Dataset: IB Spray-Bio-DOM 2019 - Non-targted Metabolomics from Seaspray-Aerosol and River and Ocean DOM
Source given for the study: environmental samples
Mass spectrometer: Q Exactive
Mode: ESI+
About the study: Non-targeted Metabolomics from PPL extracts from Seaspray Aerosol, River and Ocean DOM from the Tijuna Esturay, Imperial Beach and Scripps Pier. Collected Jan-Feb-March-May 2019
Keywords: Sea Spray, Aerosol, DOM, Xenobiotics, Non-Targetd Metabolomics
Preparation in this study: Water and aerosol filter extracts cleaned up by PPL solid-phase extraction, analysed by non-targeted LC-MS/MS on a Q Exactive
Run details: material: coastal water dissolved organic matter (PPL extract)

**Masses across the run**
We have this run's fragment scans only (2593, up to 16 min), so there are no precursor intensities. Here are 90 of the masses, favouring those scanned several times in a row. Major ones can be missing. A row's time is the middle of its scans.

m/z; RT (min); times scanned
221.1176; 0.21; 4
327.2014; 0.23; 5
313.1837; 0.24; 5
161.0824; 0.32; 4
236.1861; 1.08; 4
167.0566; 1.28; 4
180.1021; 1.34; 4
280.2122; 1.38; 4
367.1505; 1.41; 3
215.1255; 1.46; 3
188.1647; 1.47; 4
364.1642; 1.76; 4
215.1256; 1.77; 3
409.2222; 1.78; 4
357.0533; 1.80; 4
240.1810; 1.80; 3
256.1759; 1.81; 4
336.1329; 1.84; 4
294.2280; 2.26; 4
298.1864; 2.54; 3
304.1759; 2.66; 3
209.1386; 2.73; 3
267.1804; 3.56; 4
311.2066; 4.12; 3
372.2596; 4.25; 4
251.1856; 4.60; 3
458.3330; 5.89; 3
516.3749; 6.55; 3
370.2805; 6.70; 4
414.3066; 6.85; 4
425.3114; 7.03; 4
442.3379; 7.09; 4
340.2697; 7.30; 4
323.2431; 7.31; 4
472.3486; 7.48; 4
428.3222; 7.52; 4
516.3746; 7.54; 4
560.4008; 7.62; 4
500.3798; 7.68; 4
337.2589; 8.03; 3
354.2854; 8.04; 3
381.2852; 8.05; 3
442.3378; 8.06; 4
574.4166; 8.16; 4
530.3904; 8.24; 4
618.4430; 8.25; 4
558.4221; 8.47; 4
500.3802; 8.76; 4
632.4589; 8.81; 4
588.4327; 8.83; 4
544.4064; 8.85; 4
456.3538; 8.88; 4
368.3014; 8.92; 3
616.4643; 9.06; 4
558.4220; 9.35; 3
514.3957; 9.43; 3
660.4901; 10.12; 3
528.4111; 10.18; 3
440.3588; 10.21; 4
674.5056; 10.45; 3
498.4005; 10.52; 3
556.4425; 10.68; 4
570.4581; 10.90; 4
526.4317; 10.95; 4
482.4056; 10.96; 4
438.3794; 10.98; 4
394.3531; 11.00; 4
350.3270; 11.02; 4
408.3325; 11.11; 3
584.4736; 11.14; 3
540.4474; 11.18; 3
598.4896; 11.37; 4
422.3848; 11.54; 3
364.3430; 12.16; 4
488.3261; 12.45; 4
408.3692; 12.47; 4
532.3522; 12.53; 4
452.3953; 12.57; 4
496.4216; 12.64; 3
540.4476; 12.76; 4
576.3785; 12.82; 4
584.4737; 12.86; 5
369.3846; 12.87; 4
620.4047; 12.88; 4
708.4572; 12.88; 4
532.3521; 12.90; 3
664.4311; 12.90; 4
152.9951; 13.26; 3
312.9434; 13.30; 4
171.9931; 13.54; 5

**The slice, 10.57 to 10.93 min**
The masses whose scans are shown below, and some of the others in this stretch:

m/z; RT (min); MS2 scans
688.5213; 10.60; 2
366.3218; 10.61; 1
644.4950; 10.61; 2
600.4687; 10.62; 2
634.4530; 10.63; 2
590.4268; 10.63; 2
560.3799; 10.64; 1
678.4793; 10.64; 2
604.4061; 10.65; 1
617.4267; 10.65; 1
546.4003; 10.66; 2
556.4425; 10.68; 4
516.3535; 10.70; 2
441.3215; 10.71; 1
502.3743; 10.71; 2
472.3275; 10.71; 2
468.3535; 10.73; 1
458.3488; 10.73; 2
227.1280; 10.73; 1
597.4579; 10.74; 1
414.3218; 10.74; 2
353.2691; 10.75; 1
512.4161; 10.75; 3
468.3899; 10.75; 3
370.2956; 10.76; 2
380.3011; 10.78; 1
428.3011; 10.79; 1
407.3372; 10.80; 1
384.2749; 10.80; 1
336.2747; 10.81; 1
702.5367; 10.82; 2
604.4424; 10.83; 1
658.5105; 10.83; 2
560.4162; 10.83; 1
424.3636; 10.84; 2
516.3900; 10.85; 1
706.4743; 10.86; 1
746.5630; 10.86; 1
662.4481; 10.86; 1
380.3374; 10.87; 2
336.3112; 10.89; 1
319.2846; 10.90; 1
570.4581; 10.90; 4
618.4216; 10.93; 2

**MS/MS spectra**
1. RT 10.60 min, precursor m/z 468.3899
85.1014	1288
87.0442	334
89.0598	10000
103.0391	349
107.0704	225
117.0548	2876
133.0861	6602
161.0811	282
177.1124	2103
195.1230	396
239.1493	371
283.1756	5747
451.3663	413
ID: Ion C24H54NO7+, likely [M+NH4]+ of C24H50O7; structure open.
Possible structures for C24H50O7 [M+NH4]+ (probability):
38% Hexaethylene glycol monododecyl ether, CCCCCCCCCCCCOCCOCCOCCOCCOCCOCCO
5% CCCCCCCCCCC(C)OCCOCCOCCOCCOCCOCCO (in silico)
57% other
Annotated peaks:
85.1014: C6H13+
117.0548: C5H9O3+
283.1756: C12H27O7+ (loss of C12H27N)

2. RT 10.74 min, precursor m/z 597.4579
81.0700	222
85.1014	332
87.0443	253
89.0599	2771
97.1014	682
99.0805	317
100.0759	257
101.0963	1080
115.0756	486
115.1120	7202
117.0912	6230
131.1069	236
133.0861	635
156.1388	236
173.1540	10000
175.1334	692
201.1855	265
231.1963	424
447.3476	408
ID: Ion C31H65O10+, likely [M+H]+ of C31H64O10; structure open. Likely class: Organooxygen compounds.
Possible structures for C31H64O10 [M+H]+ (probability):
18% CCCCOCC(C)OCC(C)OCC(C)OCC(C)OCC(C)OCC(C)OCC(C)OCC(C)OCC(C)O
11% CCCCOC(C)COC(C)COC(C)COC(C)COC(C)COC(C)COC(C)COC(C)COC(C)CO
71% other
Annotated peaks:
89.0599: C4H9O2+
97.1014: C7H13+
101.0963: C6H13O+
115.0756: C6H11O2+
115.1120: C7H15O+
117.0912: C6H13O2+
173.1540: C10H21O2+
175.1334: C9H19O3+
231.1963: C13H27O3+

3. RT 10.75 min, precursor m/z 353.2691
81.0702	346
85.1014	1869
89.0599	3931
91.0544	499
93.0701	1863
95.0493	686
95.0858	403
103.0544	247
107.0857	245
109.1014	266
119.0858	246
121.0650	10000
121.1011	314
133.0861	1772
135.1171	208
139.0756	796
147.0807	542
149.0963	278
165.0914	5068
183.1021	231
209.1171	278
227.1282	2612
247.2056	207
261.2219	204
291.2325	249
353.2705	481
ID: Ion C21H37O4+, likely [M+H]+ of C21H36O4; structure open.
Possible structures for C21H36O4 [M+H]+ (probability):
20% 2-[2-[2-(4-nonylphenoxy)ethoxy]ethoxy]ethanol, CCCCCCCCCc1ccc(OCCOCCOCCO)cc1
7% CCCCCCC(C)(C)c1ccc(OCCOCCOCCO)cc1
73% other
Annotated peaks:
85.1014: C6H13+
91.0544: C7H7+
93.0701: C7H9+
95.0493: C6H7O+
95.0858: C7H11+
121.0650: C8H9O+
139.0756: C8H11O2+
147.0807: C10H11O+
165.0914: C10H13O2+ (loss of C11H24O2)
227.1282: C12H19O4+ (loss of C9H18)
353.2705: precursor

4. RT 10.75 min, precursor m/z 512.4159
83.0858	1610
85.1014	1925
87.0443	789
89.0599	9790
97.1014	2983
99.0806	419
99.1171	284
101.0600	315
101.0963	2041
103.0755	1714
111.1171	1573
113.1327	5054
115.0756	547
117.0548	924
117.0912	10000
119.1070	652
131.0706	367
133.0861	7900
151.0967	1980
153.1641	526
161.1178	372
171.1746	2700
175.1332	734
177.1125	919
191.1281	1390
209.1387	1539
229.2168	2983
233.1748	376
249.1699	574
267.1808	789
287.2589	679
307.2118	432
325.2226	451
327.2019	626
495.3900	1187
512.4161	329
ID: Ion C26H58NO8+, likely [M+NH4]+ of C26H54O8; structure open.
Possible structures for C26H54O8 [M+NH4]+ (probability):
12% CCCCCCCCOCC(C)OCC(C)OCC(C)OCC(C)OCCOCCOCCO (in silico)
88% other
Annotated peaks:
83.0858: C6H11+
85.1014: C6H13+
87.0443: C4H7O2+
89.0599: C4H9O2+
97.1014: C7H13+
99.0806: C6H11O+
101.0963: C6H13O+
103.0755: C5H11O2+
111.1171: C8H15+
113.1327: C8H17+
115.0756: C6H11O2+
117.0548: C5H9O3+
117.0912: C6H13O2+
119.1070: C6H15O2+
151.0967: C6H15O4+
153.1641: C11H21+
171.1746: C11H23O+
175.1332: C9H19O3+
177.1125: C8H17O4+
191.1281: C9H19O4+
209.1387: C9H21O5+
229.2168: C14H29O2+
249.1699: C12H25O5+
267.1808: C12H27O6+
325.2226: C15H33O7+ (loss of C11H25NO)
327.2019: C14H31O8+ (loss of C12H27N)
495.3900: C26H55O8+ (loss of NH3)
512.4161: precursor

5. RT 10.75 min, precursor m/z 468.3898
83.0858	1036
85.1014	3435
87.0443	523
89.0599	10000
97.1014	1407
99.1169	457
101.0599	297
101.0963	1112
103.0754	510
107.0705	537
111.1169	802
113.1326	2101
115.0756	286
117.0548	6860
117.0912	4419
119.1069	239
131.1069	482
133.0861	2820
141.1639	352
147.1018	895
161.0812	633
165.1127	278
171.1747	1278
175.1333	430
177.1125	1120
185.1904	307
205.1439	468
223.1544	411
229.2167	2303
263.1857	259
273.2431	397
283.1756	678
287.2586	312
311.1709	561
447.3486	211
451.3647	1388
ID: Ion C24H54NO7+, likely [M+NH4]+ of C24H50O7; structure open. Likely class: Organooxygen compounds.
Possible structures for C24H50O7 [M+NH4]+ (probability):
12% CCCCCCCCOCC(C)OCC(C)OCC(C)OCC(C)OCCOCCO (in silico)
4% Hexaethylene glycol monododecyl ether, CCCCCCCCCCCCOCCOCCOCCOCCOCCOCCO
84% other
Annotated peaks:
83.0858: C6H11+
85.1014: C6H13+
87.0443: C4H7O2+
97.1014: C7H13+
99.1169: C7H15+
101.0963: C6H13O+
103.0754: C5H11O2+
107.0705: C4H11O3+
111.1169: C8H15+
113.1326: C8H17+
117.0548: C5H9O3+
117.0912: C6H13O2+
131.1069: C7H15O2+
147.1018: C7H15O3+
161.0812: C7H13O4+
171.1747: C11H23O+
175.1333: C9H19O3+
205.1439: C10H21O4+
223.1544: C10H23O5+
229.2167: C14H29O2+
283.1756: C12H27O7+ (loss of C12H27N)
451.3647: C24H51O7+ (loss of NH3)

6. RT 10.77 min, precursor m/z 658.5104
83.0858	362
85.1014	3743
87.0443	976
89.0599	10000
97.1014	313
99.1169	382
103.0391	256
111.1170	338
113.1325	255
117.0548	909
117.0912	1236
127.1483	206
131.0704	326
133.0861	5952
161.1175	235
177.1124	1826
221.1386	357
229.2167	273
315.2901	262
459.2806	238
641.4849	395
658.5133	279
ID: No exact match. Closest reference: Polidocanol, CCCCCCCCCCCCOCCOCCOCCOCCOCCOCCOCCOCCOCCO ([M+NH4]+ 600.4681), shifted by +58.0419 (+C3H6O). Likely C33H68O11, observed as [M+NH4]+. The formula is firmer than the structure.
Annotated peaks:
83.0858: C6H11+
85.1014: C6H13+
87.0443: C4H7O2+
89.0599: C4H9O2+
97.1014: C7H13+
99.1169: C7H15+
111.1170: C8H15+
113.1325: C8H17+
117.0912: C6H13O2+
127.1483: C9H19+
131.0704: C6H11O3+
161.1175: C8H17O3+
177.1124: C8H17O4+
221.1386: C10H21O5+
315.2901: C19H39O3+
641.4849: C33H69O11+ (loss of NH3)
658.5133: precursor

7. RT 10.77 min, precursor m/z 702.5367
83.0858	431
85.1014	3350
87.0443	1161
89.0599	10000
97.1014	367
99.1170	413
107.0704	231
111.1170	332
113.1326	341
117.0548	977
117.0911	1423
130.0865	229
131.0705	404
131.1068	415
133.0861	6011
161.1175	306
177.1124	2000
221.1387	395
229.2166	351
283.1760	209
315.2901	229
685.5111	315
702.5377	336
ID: [M+NH4]+ of C35H72O12; a weak lead is CCCCCCCCCCCCCOCCOCCOCCOCCOCCOCCOCCOCCOCCOCCOCCO or something close to it.
Possible structures for C35H72O12 [M+NH4]+ (probability):
46% CCCCCCCCCCCCCOCCOCCOCCOCCOCCOCCOCCOCCOCCOCCOCCO
4% CC(C)CCCCCCCCCCOCCOCCOCCOCCOCCOCCOCCOCCOCCOCCOCCO
50% other
Annotated peaks:
83.0858: C6H11+
85.1014: C6H13+
87.0443: C4H7O2+
89.0599: C4H9O2+
99.1170: C7H15+
117.0548: C5H9O3+
117.0911: C6H13O2+
131.0705: C6H11O3+
131.1068: C7H15O2+
177.1124: C8H17O4+
702.5377: precursor

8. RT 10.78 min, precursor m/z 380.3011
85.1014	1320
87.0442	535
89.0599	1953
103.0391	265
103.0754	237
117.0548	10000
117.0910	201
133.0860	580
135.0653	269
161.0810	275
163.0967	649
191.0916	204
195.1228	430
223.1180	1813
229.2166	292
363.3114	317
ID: Ion C19H42NO6+, likely [M+NH4]+ of C19H38O6; structure open.
Possible structures for C19H38O6 [M+NH4]+ (probability):
46% methyl 2-[2-[2-(2-decoxyethoxy)ethoxy]ethoxy]acetate, CCCCCCCCCCOCCOCCOCCOCC(=O)OC
54% other
Annotated peaks:
85.1014: C6H13+
87.0442: C4H7O2+
89.0599: C4H9O2+
117.0548: C5H9O3+
163.0967: C7H15O4+
195.1228: C8H19O5+ (loss of C11H23NO)
223.1180: C9H19O6+ (loss of C10H23N)

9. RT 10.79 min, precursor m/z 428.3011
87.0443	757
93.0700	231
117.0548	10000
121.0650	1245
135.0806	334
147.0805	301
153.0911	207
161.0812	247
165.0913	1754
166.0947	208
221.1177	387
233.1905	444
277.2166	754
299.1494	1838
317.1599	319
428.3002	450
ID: Ion C23H42NO6+, likely [M+NH4]+ of C23H38O6; structure open.
Possible structures for C23H38O6 [M+NH4]+ (probability):
20% COC(=O)COCCOCCOCCOc1ccc(C(C)(C)CC(C)(C)C)cc1 (in silico)
4% CCCCCCCCc1ccc(OCCOCCOCCOCC(=O)OC)cc1
76% other
Annotated peaks:
87.0443: C4H7O2+
117.0548: C5H9O3+
121.0650: C8H9O+
165.0913: C10H13O2+
233.1905: C16H25O+ (loss of C7H17NO5)
277.2166: C18H29O2+ (loss of C5H13NO4)
299.1494: C15H23O6+ (loss of C8H19N)
428.3002: precursor

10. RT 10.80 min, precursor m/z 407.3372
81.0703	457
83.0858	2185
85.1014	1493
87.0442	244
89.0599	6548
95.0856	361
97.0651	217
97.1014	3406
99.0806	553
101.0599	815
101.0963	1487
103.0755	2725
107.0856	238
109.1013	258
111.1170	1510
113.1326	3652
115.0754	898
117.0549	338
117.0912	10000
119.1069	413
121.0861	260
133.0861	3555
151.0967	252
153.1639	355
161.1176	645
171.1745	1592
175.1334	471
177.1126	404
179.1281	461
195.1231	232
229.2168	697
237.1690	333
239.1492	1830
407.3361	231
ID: Ion C22H47O6+, likely [M+H]+ of C22H46O6; structure open. Likely class: Organooxygen compounds.
Annotated peaks:
81.0703: C6H9+
83.0858: C6H11+
85.1014: C6H13+
97.1014: C7H13+
99.0806: C6H11O+
101.0599: C5H9O2+
101.0963: C6H13O+
103.0755: C5H11O2+
111.1170: C8H15+
113.1326: C8H17+
115.0754: C6H11O2+
117.0912: C6H13O2+
119.1069: C6H15O2+
161.1176: C8H17O3+
171.1745: C11H23O+
175.1334: C9H19O3+
179.1281: C8H19O4+
229.2168: C14H29O2+ (loss of C8H18O4)
239.1492: C10H23O6+ (loss of C12H24)
407.3361: precursor

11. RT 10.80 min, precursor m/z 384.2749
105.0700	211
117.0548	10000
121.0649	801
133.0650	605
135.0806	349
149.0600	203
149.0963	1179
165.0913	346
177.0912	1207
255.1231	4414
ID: The ion is C21H38NO5+.
Annotated peaks:
117.0548: C5H9O3+
121.0649: C8H9O+
133.0650: C9H9O+
149.0963: C10H13O+
177.0912: C11H13O2+
255.1231: C13H19O5+ (loss of C8H19N)

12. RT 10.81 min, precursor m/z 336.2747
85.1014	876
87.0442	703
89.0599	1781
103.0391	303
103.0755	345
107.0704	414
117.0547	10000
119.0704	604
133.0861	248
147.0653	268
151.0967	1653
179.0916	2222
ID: Ion C17H38NO5+, likely [M+NH4]+ of C17H34O5; structure open.
Possible structures for C17H34O5 [M+NH4]+ (probability):
22% methyl 2-[2-(2-decoxyethoxy)ethoxy]acetate, CCCCCCCCCCOCCOCCOCC(=O)OC
78% other
Annotated peaks:
85.1014: C6H13+
87.0442: C4H7O2+
107.0704: C4H11O3+
117.0547: C5H9O3+
119.0704: C5H11O3+
151.0967: C6H15O4+ (loss of C11H23NO)
179.0916: C7H15O5+ (loss of C10H23N)

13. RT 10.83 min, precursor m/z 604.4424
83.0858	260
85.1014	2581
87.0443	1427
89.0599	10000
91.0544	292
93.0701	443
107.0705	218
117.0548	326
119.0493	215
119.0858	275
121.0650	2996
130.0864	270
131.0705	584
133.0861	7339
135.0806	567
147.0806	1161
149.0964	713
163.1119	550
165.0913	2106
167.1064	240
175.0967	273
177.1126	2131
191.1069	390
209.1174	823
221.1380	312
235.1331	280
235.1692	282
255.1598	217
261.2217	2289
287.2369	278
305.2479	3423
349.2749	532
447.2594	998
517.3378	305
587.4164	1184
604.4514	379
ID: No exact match. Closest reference: Nonoxynol-9, CCCCCCCCCc1ccc(OCCOCCOCCOCCOCCOCCOCCOCCOCCO)cc1 ([M+NH4]+ 634.4525), shifted by -30.0106 (-CH2O). Ion C32H62NO9+, neutral C32H58O9. The link is tentative.
Annotated peaks:
85.1014: C6H13+
87.0443: C4H7O2+
91.0544: C7H7+
93.0701: C7H9+
107.0705: C4H11O3+
119.0493: C8H7O+
119.0858: C9H11+
121.0650: C8H9O+
131.0705: C6H11O3+
135.0806: C9H11O+
147.0806: C10H11O+
149.0964: C10H13O+
163.1119: C11H15O+
165.0913: C10H13O2+
175.0967: C8H15O4+
191.1069: C12H15O2+
209.1174: C12H17O3+
261.2217: C18H29O+
305.2479: C20H33O2+
587.4164: C32H59O9+ (loss of NH3)

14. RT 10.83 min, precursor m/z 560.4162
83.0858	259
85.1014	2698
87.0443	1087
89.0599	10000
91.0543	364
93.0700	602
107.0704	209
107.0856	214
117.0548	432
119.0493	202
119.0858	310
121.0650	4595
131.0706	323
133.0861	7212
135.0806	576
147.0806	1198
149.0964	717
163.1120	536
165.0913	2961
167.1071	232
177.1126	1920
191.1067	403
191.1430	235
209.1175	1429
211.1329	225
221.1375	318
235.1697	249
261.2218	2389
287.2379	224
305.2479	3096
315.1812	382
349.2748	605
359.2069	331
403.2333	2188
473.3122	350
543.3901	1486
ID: Ion C30H58NO8+, likely [M+NH4]+ of C30H54O8; structure open.
Annotated peaks:
85.1014: C6H13+
87.0443: C4H7O2+
93.0700: C7H9+
117.0548: C5H9O3+
121.0650: C8H9O+
135.0806: C9H11O+
147.0806: C10H11O+
149.0964: C10H13O+
163.1120: C11H15O+
165.0913: C10H13O2+
191.1067: C12H15O2+
209.1175: C12H17O3+
261.2218: C18H29O+
305.2479: C20H33O2+
403.2333: C20H35O8+ (loss of C10H23N)
543.3901: C30H55O8+ (loss of NH3)

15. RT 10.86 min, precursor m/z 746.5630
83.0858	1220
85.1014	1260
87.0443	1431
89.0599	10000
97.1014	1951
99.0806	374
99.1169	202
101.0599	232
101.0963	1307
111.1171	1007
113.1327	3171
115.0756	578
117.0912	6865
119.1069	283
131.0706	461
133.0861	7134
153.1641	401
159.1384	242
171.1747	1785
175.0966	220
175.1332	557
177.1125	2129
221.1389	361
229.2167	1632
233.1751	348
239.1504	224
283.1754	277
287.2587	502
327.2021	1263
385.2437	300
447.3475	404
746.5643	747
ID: Ion C37H80NO13+, likely [M+NH4]+ of C37H76O13; structure open.
Possible structures for C37H76O13 [M+NH4]+ (probability):
37% CCCCCCCCCCCCCOCCOCCOCCOCCOCCOCCOCCOCCOCCOCCOCCOCCO
4% CC(C)CCCCCCCCCCOCCOCCOCCOCCOCCOCCOCCOCCOCCOCCOCCOCCO
59% other
Annotated peaks:
83.0858: C6H11+
85.1014: C6H13+
87.0443: C4H7O2+
89.0599: C4H9O2+
97.1014: C7H13+
101.0963: C6H13O+
111.1171: C8H15+
113.1327: C8H17+
115.0756: C6H11O2+
117.0912: C6H13O2+
131.0706: C6H11O3+
153.1641: C11H21+
171.1747: C11H23O+
175.1332: C9H19O3+
177.1125: C8H17O4+
229.2167: C14H29O2+
287.2587: C17H35O3+
327.2021: C14H31O8+
746.5643: precursor

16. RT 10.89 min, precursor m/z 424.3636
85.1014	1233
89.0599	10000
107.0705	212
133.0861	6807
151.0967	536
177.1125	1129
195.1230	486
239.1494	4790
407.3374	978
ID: Appears at about the same time as scan 10, and the two masses fit one molecule, C22H46O6, as [M+H]+ there and [M+NH4]+ here. Likely Laureth-5, CCCCCCCCCCCCOCCOCCOCCOCCOCCO or a close isomer (C22H46O6, [M+NH4]+). Likely class: Organooxygen compounds.
Annotated peaks:
85.1014: C6H13+
151.0967: C6H15O4+
195.1230: C8H19O5+
239.1494: C10H23O6+ (loss of C12H27N)
407.3374: C22H47O6+ (loss of NH3)

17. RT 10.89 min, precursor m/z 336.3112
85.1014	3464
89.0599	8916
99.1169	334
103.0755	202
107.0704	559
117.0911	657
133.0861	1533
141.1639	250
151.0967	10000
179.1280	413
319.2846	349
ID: Likely Triethylene Glycol Monododecyl Ether, CCCCCCCCCCCCOCCOCCOCCO or a close isomer (C18H38O4, [M+NH4]+).
Annotated peaks:
85.1014: C6H13+
107.0704: C4H11O3+
117.0911: C6H13O2+
151.0967: C6H15O4+ (loss of C12H27N)
179.1280: C8H19O4+ (loss of C10H23N)

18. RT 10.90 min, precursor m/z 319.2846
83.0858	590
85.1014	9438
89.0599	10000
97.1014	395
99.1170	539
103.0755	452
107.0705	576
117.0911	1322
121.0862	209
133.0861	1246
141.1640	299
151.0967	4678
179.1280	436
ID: Appears at about the same time as scan 17, and the two masses fit one molecule, C18H38O4, as [M+NH4]+ there and [M+H]+ here. The ion is then C18H39O4+.
Possible structures for C18H38O4 [M+H]+ (probability):
18% Triethylene Glycol Monododecyl Ether, CCCCCCCCCCCCOCCOCCOCCO
4% 2-[2-[2-(3-methylundecoxy)ethoxy]ethoxy]ethanol, CCCCCCCCC(C)CCOCCOCCOCCO
78% other
Annotated peaks:
83.0858: C6H11+
85.1014: C6H13+
99.1170: C7H15+
103.0755: C5H11O2+
107.0705: C4H11O3+
117.0911: C6H13O2+
151.0967: C6H15O4+ (loss of C12H24)
179.1280: C8H19O4+ (loss of C10H20)

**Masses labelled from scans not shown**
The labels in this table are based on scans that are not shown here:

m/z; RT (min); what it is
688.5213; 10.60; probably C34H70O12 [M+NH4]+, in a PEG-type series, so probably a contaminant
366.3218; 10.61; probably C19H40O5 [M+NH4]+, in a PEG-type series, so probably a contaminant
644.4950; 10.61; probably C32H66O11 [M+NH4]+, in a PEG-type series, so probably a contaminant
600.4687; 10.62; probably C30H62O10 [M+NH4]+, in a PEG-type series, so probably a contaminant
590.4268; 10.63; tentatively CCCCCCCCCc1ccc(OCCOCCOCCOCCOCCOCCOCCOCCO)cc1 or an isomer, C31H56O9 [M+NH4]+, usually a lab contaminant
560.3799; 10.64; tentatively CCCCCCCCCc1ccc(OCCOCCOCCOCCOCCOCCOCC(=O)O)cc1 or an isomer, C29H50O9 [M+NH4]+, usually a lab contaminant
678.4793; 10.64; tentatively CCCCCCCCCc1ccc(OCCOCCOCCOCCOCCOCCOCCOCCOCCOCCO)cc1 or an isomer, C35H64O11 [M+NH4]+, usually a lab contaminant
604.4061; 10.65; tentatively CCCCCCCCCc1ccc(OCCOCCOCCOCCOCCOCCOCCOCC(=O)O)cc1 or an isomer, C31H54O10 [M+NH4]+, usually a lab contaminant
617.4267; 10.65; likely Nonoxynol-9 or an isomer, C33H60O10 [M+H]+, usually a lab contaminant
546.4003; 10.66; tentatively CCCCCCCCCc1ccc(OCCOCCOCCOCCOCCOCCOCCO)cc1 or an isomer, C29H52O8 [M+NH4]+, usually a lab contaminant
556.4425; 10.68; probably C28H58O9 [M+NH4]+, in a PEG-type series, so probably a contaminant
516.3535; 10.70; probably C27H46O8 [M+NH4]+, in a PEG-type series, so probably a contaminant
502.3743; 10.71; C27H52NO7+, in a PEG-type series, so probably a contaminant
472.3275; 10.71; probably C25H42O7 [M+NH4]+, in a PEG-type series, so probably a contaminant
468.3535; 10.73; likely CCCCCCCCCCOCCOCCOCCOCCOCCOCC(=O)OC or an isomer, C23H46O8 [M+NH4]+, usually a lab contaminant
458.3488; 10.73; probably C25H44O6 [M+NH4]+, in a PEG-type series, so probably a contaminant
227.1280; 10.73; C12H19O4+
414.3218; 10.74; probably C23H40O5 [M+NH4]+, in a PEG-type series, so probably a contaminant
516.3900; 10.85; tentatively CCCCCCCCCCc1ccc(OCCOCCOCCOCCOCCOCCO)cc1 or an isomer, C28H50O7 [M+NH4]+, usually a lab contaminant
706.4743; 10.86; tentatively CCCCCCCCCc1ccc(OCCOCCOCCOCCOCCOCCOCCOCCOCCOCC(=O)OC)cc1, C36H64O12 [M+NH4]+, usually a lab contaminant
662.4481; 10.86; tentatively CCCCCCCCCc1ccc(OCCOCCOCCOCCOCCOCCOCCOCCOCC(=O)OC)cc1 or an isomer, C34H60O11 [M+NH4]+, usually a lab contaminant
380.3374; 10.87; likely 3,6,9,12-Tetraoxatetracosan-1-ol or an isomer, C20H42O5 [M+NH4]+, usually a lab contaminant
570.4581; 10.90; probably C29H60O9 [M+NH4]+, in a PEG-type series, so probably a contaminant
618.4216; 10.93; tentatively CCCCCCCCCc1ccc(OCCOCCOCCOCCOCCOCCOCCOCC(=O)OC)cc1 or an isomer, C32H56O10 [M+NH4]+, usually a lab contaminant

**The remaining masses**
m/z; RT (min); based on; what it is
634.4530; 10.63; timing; probably [M+NH4]+ of the molecule that gives 617.4267 (likely Nonoxynol-9 or an isomer), usually a lab contaminant
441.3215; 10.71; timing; probably [M+H]+ of the molecule that gives 458.3488 (C25H44O6), in a PEG-type series, so probably a contaminant
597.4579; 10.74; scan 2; probably C31H64O10 [M+H]+
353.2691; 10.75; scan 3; probably C21H36O4 [M+H]+
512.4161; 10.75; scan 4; probably C26H54O8 [M+NH4]+, in a PEG-type series, so probably a contaminant
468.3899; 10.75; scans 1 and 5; probably C24H50O7 [M+NH4]+, in a PEG-type series, so probably a contaminant
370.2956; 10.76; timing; probably [M+NH4]+ of the molecule that gives 353.2691 (C21H36O4)
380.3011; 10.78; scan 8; probably C19H38O6 [M+NH4]+, in a PEG-type series, so probably a contaminant
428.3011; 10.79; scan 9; probably C23H38O6 [M+NH4]+, in a PEG-type series, so probably a contaminant
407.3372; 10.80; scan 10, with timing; probably [M+H]+ of the molecule that gives 424.3636 (likely Laureth-5 or an isomer), usually a lab contaminant
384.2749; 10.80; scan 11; C21H38NO5+, in a PEG-type series, so probably a contaminant
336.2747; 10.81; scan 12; probably C17H34O5 [M+NH4]+, in a PEG-type series, so probably a contaminant
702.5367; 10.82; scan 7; tentatively CCCCCCCCCCCCCOCCOCCOCCOCCOCCOCCOCCOCCOCCOCCOCCO or an isomer, C35H72O12 [M+NH4]+, usually a lab contaminant
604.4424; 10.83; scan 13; probably C32H58O9 [M+NH4]+
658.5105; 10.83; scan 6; probably C33H68O11 [M+NH4]+
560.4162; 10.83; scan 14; probably C30H54O8 [M+NH4]+
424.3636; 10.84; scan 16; likely Laureth-5 or an isomer, C22H46O6 [M+NH4]+, usually a lab contaminant
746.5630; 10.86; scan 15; probably C37H76O13 [M+NH4]+
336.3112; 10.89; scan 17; likely Triethylene Glycol Monododecyl Ether or an isomer, C18H38O4 [M+NH4]+, usually a lab contaminant
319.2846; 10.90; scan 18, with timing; probably [M+H]+ of the molecule that gives 336.3112 (likely Triethylene Glycol Monododecyl Ether or an isomer), usually a lab contaminant

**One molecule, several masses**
- At 10.65 min, 2 masses probably come from one molecule, likely Nonoxynol-9 or an isomer (C33H60O10), usually a lab contaminant: 617.4267 [M+H]+ and 634.4530 [M+NH4]+.
- At 10.73 min, 2 masses probably come from one molecule, C25H44O6, in a PEG-type series, so probably a contaminant: 458.3488 [M+NH4]+ and 441.3215 [M+H]+.
- At 10.75 min, 2 masses probably come from one molecule, C21H36O4: 353.2691 [M+H]+ and 370.2956 [M+NH4]+.
- At 10.84 min, 2 masses probably come from one molecule, likely Laureth-5 or an isomer (C22H46O6), usually a lab contaminant: 424.3636 [M+NH4]+ and 407.3372 [M+H]+.
- At 10.89 min, 2 masses probably come from one molecule, likely Triethylene Glycol Monododecyl Ether or an isomer (C18H38O4), usually a lab contaminant: 336.3112 [M+NH4]+ and 319.2846 [M+H]+.